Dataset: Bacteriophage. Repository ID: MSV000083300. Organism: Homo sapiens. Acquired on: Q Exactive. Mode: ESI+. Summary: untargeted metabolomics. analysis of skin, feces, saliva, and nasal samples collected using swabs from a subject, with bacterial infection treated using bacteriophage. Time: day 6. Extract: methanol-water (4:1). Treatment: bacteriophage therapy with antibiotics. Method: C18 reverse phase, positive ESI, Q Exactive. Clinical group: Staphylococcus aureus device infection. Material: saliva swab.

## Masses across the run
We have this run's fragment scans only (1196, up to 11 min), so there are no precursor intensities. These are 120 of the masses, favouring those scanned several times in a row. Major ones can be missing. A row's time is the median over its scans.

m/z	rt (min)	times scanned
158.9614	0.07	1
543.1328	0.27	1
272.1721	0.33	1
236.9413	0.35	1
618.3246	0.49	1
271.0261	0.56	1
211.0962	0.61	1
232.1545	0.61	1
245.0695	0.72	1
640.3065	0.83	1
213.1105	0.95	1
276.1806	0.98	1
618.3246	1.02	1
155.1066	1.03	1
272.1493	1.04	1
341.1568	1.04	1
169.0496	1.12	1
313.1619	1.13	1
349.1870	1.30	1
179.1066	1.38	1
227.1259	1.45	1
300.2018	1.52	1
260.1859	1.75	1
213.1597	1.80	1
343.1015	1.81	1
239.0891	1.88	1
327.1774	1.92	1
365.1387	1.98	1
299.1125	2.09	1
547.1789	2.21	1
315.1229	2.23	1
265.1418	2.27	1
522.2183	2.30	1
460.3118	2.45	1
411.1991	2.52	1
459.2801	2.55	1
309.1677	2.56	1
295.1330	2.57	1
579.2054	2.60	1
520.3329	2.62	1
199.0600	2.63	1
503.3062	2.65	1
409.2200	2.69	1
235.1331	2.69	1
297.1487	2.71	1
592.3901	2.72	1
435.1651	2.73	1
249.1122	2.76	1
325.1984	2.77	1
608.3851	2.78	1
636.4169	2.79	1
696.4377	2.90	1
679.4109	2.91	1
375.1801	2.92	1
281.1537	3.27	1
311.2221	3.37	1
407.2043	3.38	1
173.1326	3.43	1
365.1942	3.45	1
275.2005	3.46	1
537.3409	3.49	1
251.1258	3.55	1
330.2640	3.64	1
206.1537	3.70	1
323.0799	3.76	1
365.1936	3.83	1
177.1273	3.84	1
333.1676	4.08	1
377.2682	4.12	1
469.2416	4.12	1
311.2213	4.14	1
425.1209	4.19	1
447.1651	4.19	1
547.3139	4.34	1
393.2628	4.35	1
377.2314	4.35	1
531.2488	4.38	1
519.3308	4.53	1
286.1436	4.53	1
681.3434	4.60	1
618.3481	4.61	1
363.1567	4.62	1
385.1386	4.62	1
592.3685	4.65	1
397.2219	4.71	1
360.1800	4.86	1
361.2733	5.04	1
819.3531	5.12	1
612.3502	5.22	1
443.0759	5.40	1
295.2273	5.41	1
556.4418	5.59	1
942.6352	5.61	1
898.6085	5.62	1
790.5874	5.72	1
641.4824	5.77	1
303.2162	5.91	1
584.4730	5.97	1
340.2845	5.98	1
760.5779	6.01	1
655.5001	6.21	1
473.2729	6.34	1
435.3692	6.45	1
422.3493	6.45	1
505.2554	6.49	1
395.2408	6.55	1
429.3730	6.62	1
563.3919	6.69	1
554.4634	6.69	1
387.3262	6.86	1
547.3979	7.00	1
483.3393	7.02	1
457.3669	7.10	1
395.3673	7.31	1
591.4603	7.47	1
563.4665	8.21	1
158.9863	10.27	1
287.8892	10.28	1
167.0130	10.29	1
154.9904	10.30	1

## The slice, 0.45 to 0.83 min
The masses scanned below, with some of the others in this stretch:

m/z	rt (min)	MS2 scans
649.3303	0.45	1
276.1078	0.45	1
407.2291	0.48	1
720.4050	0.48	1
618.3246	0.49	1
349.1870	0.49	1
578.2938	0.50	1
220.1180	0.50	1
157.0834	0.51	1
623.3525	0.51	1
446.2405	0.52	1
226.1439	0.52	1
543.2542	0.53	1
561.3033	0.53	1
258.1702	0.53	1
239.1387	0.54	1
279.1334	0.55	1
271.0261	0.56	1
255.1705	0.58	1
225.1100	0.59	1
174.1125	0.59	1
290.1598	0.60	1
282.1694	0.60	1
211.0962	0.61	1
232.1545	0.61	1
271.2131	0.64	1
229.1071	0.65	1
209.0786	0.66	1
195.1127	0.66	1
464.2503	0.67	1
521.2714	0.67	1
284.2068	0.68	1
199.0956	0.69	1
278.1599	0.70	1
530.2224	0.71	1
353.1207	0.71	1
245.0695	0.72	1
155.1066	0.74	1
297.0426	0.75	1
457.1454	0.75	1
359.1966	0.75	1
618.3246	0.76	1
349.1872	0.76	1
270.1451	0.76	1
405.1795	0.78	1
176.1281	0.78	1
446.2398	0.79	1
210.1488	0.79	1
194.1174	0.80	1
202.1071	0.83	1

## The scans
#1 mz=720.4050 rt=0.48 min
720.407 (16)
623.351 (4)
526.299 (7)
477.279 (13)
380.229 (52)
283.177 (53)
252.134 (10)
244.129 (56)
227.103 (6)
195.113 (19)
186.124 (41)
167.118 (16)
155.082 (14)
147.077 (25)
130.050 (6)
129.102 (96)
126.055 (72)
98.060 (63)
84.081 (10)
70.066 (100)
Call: C33H54N9O9+; most likely C33H53N9O9 as [M+H]+. No structure assigned. Confidence 0.99. Class: Polypeptides.
Ranked candidates for C33H53N9O9 [M+H]+: NCCCCC(NC(=O)CNC(=O)C1CCCN1C(=O)C1CCCN1C(=O)C1CCCN1)C(=O)N1CCCC1C(=O)NC(CCC(N)=O)C(=O)O (in silico): 0.19 | not listed: 0.81

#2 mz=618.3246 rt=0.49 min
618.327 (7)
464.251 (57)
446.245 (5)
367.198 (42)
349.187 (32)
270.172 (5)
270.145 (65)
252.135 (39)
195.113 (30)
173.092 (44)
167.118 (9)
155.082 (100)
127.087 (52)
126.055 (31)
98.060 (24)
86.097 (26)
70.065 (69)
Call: C29H44N7O8+; most likely C29H43N7O8 as [M+H]+. No structure assigned. Confidence 0.98. Class: Polypeptides.
Ranked candidates for C29H43N7O8 [M+H]+: NCC(=O)N1CCCC1C(=O)N1CCCC1C(=O)N1CCCC1C(=O)N1CCCC1C(=O)N1CCCC1C(=O)NCC(=O)O (in silico): 0.20 | not listed: 0.80

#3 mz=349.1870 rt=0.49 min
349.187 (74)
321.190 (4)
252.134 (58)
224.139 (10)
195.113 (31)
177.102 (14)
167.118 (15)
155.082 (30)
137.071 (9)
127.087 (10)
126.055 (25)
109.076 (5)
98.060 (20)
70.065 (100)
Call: C17H25N4O4+; most likely C17H24N4O4 as [M+H]+. No structure assigned. Confidence 0.95.
Ranked candidates: O=C1NCC(=O)N2CCCC2C(=O)N2CCCC2C(=O)N2CCCC12 as [M+H]+ (in silico): 0.14 | O=C(O)C1CCCN1C(=O)CNC(=O)C1CCCN1C(=O)C1CCCN1 as [M+H-H2O]+ (in silico): 0.04 | not listed: 0.82

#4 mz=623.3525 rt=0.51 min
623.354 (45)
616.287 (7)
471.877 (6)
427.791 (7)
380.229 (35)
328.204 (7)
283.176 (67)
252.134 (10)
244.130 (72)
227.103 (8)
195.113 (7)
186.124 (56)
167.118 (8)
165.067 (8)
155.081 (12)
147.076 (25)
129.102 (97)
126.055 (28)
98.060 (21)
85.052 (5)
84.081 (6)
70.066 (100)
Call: C28H47N8O8+; most likely C28H46N8O8 as [M+H]+. No structure assigned. Confidence 0.99. Class: Polypeptides.
Ranked candidates for C28H46N8O8 [M+H]+: NCCCCC(NC(=O)CNC(=O)C1CCCN1C(=O)C1CCCN1)C(=O)N1CCCC1C(=O)NC(CCC(N)=O)C(=O)O (in silico): 0.15 | not listed: 0.85

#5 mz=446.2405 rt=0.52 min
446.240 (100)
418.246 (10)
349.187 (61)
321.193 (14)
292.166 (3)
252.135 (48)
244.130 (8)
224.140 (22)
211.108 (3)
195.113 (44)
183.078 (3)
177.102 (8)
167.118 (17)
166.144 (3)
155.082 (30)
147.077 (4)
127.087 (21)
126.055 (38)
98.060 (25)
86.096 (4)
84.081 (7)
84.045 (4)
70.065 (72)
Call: C22H32N5O5+; most likely C22H31N5O5 as [M+H]+. No structure assigned. Confidence 0.99. Class: Carboxylic acids and derivatives.
Ranked candidates for C22H31N5O5 [M+H]+: O=C1NCC(=O)N2CCCC2C(=O)N2CCCC2C(=O)N2CCCC2C(=O)N2CCCC12 (in silico): 0.20 | not listed: 0.80

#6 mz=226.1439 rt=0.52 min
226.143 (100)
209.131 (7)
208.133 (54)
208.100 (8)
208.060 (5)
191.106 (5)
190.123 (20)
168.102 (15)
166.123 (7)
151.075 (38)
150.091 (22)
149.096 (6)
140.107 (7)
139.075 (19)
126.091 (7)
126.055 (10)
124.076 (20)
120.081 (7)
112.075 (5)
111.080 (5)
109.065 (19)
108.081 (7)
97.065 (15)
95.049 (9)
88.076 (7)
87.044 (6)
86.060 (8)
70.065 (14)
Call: C12H20NO3+; most likely C12H19NO3 as [M+H]+. No structure assigned. Confidence 0.80.

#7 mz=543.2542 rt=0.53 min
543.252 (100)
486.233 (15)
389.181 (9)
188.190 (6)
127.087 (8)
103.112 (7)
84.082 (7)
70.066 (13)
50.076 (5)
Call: C24H36N6NaO7+; most likely C24H36N6O7 as [M+Na]+. No structure assigned. Confidence 0.83. Class: Polypeptides. This ion alone may not settle the call.

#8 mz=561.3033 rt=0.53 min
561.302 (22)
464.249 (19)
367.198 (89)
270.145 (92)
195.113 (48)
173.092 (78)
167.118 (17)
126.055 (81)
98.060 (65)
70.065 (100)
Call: C27H41N6O7+; most likely C27H40N6O7 as [M+H]+. No structure assigned. Confidence 0.99. Class: Polypeptides.
Ranked candidates for C27H40N6O7 [M+H]+: O=C(O)CNC(=O)C1CCCN1C(=O)C1CCCN1C(=O)C1CCCN1C(=O)C1CCCN1C(=O)C1CCCN1 (in silico): 0.20 | O=C(O)C1CCCN1C(=O)CNC(=O)C1CCCN1C(=O)C1CCCN1C(=O)C1CCCN1C(=O)C1CCCN1 (in silico): 0.03 | not listed: 0.77

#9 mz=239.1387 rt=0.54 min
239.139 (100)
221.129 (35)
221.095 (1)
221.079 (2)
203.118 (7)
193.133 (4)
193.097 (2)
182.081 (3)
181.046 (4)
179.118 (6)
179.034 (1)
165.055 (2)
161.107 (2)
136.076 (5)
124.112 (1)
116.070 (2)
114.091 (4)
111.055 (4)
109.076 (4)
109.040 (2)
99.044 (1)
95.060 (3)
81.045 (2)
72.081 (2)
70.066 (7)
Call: Tentative composition C12H19N2O3+. Confidence 0.70.

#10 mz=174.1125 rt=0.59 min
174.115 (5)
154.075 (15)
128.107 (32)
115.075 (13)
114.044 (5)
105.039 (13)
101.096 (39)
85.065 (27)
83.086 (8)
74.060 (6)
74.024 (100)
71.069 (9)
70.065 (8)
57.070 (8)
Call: C8H16NO3+; most likely C8H15NO3 as [M+H]+. No structure assigned. Confidence 0.99. Class: Carboxylic acids and derivatives.
Ranked candidates for C8H15NO3 [M+H]+: 2-amino-4-oxooctanoic acid, CCCCC(=O)CC(N)C(=O)O: 0.24 | CC(C)CC(=O)CC(N)C(=O)O (in silico): 0.06 | not listed: 0.70

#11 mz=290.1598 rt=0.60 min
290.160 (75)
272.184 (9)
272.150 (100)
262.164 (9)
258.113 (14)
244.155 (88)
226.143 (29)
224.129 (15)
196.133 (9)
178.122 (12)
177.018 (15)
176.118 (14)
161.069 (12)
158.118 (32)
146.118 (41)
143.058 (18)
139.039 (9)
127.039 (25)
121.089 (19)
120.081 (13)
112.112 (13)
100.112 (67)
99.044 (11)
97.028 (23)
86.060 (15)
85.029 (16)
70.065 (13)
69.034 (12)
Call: Ion formula C13H24NO6+; adduct and structure open. Confidence 0.98. Class: Carboxylic acids and derivatives.

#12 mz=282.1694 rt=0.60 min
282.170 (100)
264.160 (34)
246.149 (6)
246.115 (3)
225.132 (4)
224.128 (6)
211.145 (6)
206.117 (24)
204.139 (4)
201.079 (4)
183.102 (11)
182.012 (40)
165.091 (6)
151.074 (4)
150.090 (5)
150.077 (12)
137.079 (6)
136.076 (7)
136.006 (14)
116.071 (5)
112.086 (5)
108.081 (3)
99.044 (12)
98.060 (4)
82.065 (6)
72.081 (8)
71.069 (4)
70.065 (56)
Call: Mass differences fit H2O to 264.160, 2 H2O to 246.149. C15H24NO4+; most likely C15H23NO4 as [M+H]+. No structure assigned. Confidence 0.84.
Ranked candidates for C15H23NO4 [M+H]+: ethyl 4-[bis(2-hydroxypropyl)amino]benzoate, CCOC(=O)c1ccc(N(CC(C)O)CC(C)O)cc1: 0.46 | 1-methyl-4-(2,4,6-trimethoxyphenyl)piperidin-3-ol, COc1cc(OC)c(C2CCN(C)CC2O)c(OC)c1: 0.06 | not listed: 0.48

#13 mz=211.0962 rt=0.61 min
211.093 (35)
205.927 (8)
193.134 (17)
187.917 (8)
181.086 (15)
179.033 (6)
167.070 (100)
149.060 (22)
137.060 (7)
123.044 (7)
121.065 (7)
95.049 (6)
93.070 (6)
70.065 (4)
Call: Ion formula C11H15O4+; adduct and structure open. This ion alone may not settle the call. Confidence 0.95.

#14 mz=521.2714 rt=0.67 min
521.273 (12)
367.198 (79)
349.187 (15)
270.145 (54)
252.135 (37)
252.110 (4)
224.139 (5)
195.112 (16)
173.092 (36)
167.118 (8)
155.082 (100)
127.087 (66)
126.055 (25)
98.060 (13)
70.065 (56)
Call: C24H37N6O7+; most likely C24H36N6O7 as [M+H]+. No structure assigned. Confidence 1.00.
Ranked candidates for C24H36N6O7 [M+H]+: NCC(=O)N1CCCC1C(=O)N1CCCC1C(=O)N1CCCC1C(=O)N1CCCC1C(=O)NCC(=O)O (in silico): 0.19 | O=C(NCC(=O)N1CCCC1C(=O)N1CCCC1C(=O)NCC(=O)N1CCCC1C(=O)O)C1CCCN1: 0.11 | not listed: 0.70

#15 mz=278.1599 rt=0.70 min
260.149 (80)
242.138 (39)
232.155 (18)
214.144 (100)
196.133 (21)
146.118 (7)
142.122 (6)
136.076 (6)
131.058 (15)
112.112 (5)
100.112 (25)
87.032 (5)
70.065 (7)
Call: C12H24NO6+; most likely C12H23NO6 as [M+H]+. No structure assigned. Confidence 0.95.

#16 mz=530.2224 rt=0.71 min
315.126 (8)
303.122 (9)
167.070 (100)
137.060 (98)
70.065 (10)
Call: C24H36NO12+; most likely C24H32O12 as [M+NH4]+. No structure assigned. Confidence 0.99.

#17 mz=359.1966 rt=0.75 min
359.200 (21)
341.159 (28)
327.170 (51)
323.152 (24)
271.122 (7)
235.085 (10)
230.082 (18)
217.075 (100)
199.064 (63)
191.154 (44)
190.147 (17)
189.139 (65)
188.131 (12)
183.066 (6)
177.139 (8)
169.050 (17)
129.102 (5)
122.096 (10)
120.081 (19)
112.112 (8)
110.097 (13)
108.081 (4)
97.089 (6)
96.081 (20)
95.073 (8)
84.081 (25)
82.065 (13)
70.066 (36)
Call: Mass differences fit CH4O to 327.170. Tentative composition C20H27N2O4+. Confidence 0.70.

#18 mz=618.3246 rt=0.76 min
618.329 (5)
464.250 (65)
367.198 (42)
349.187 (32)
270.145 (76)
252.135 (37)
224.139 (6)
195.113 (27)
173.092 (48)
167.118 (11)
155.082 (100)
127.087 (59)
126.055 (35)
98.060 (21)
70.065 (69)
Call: C29H44N7O8+; most likely C29H43N7O8 as [M+H]+. No structure assigned. Confidence 0.98. Class: Polypeptides.
Ranked candidates for C29H43N7O8 [M+H]+: NCC(=O)N1CCCC1C(=O)N1CCCC1C(=O)N1CCCC1C(=O)N1CCCC1C(=O)N1CCCC1C(=O)NCC(=O)O (in silico): 0.20 | not listed: 0.80

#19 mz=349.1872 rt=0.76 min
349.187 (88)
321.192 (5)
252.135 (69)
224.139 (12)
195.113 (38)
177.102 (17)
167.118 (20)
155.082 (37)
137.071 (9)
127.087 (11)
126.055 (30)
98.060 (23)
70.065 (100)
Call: C17H25N4O4+; most likely C17H24N4O4 as [M+H]+. No structure assigned. Confidence 0.95.
Ranked candidates: O=C1NCC(=O)N2CCCC2C(=O)N2CCCC2C(=O)N2CCCC12 as [M+H]+ (in silico): 0.14 | O=C(O)C1CCCN1C(=O)CNC(=O)C1CCCN1C(=O)C1CCCN1 as [M+H-H2O]+ (in silico): 0.04 | not listed: 0.82

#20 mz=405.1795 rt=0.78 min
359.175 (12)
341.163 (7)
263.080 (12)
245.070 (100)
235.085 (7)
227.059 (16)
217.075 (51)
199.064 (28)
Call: Mass differences fit CH2O2 to 359.175. Ranked ion formulas (unconfirmed): C16H29N4O6S+, score 0.14. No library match.

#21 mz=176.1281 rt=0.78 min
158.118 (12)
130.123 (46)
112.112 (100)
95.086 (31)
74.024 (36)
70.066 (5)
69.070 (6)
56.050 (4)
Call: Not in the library, but it fragments like 2-amino-3-hydroxynonanoic acid (CCCCCCC(O)C(N)C(=O)O) offset by -14.0157 = -CH2. Ion C8H18NO3+, neutral C8H17NO3. Reads as one CH2 fewer (demethylated form or lower homolog). Treat the relationship as a lead only.

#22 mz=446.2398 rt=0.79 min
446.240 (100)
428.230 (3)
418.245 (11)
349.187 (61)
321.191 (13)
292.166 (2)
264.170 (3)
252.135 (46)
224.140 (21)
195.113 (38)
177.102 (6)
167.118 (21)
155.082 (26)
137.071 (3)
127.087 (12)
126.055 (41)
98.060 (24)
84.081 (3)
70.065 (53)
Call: C22H32N5O5+; most likely C22H31N5O5 as [M+H]+. No structure assigned. Confidence 0.99.
Ranked candidates for C22H31N5O5 [M+H]+: O=C1NCC(=O)N2CCCC2C(=O)N2CCCC2C(=O)N2CCCC2C(=O)N2CCCC12 (in silico): 0.20 | not listed: 0.80

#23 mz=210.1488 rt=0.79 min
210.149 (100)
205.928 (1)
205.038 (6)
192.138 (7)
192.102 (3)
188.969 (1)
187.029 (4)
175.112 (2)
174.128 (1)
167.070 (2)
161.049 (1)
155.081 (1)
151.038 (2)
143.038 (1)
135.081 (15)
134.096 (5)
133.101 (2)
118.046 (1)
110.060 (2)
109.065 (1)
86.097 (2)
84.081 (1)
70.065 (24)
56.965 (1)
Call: Ion formula C12H20NO2+; adduct and structure open. Confidence 0.99.

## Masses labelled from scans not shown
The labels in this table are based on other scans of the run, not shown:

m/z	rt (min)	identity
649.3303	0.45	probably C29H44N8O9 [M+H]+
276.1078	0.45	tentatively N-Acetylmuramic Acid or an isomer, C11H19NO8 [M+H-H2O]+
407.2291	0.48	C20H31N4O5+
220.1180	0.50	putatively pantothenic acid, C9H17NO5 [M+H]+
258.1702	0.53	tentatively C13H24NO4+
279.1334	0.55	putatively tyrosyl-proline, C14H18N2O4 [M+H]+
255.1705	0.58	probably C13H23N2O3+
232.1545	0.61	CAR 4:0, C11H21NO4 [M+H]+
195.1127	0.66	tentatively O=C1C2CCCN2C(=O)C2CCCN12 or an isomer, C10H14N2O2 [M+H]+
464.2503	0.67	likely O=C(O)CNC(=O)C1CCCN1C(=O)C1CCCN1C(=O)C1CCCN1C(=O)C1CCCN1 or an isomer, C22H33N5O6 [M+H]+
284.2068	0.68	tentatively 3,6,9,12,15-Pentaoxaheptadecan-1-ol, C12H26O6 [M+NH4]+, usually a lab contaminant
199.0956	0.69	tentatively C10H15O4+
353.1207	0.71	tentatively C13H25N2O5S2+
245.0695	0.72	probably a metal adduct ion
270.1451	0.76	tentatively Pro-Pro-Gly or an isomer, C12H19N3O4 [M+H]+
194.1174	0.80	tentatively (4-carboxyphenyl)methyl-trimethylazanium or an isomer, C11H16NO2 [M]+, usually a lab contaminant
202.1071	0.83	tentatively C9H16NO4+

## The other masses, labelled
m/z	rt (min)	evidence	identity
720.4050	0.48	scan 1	probably C33H53N9O9 [M+H]+
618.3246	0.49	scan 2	probably C29H43N7O8 [M+H]+
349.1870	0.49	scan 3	probably C17H24N4O4 [M+H]+
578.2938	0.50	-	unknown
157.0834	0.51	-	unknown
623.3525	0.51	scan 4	probably C28H46N8O8 [M+H]+
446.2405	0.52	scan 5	probably C22H31N5O5 [M+H]+
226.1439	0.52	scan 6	probably C12H19NO3 [M+H]+
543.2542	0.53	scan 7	probably C24H36N6O7 [M+Na]+
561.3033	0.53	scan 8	probably C27H40N6O7 [M+H]+
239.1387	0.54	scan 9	tentatively C12H19N2O3+
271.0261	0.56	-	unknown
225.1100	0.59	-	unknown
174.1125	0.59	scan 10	probably C8H15NO3 [M+H]+
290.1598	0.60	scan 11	C13H24NO6+
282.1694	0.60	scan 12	probably C15H23NO4 [M+H]+
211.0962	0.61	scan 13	probably C11H15O4+
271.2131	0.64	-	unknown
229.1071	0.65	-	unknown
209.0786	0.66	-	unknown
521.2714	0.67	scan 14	probably C24H36N6O7 [M+H]+
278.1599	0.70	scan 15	probably C12H23NO6 [M+H]+
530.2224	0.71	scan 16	probably C24H32O12 [M+NH4]+
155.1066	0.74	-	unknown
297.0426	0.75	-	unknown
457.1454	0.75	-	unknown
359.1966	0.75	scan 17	tentatively C20H27N2O4+
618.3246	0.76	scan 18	probably C29H43N7O8 [M+H]+
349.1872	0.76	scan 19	probably C17H24N4O4 [M+H]+
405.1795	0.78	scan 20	unknown
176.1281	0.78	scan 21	C8H18NO3+
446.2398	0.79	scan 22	probably C22H31N5O5 [M+H]+
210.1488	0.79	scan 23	C12H20NO2+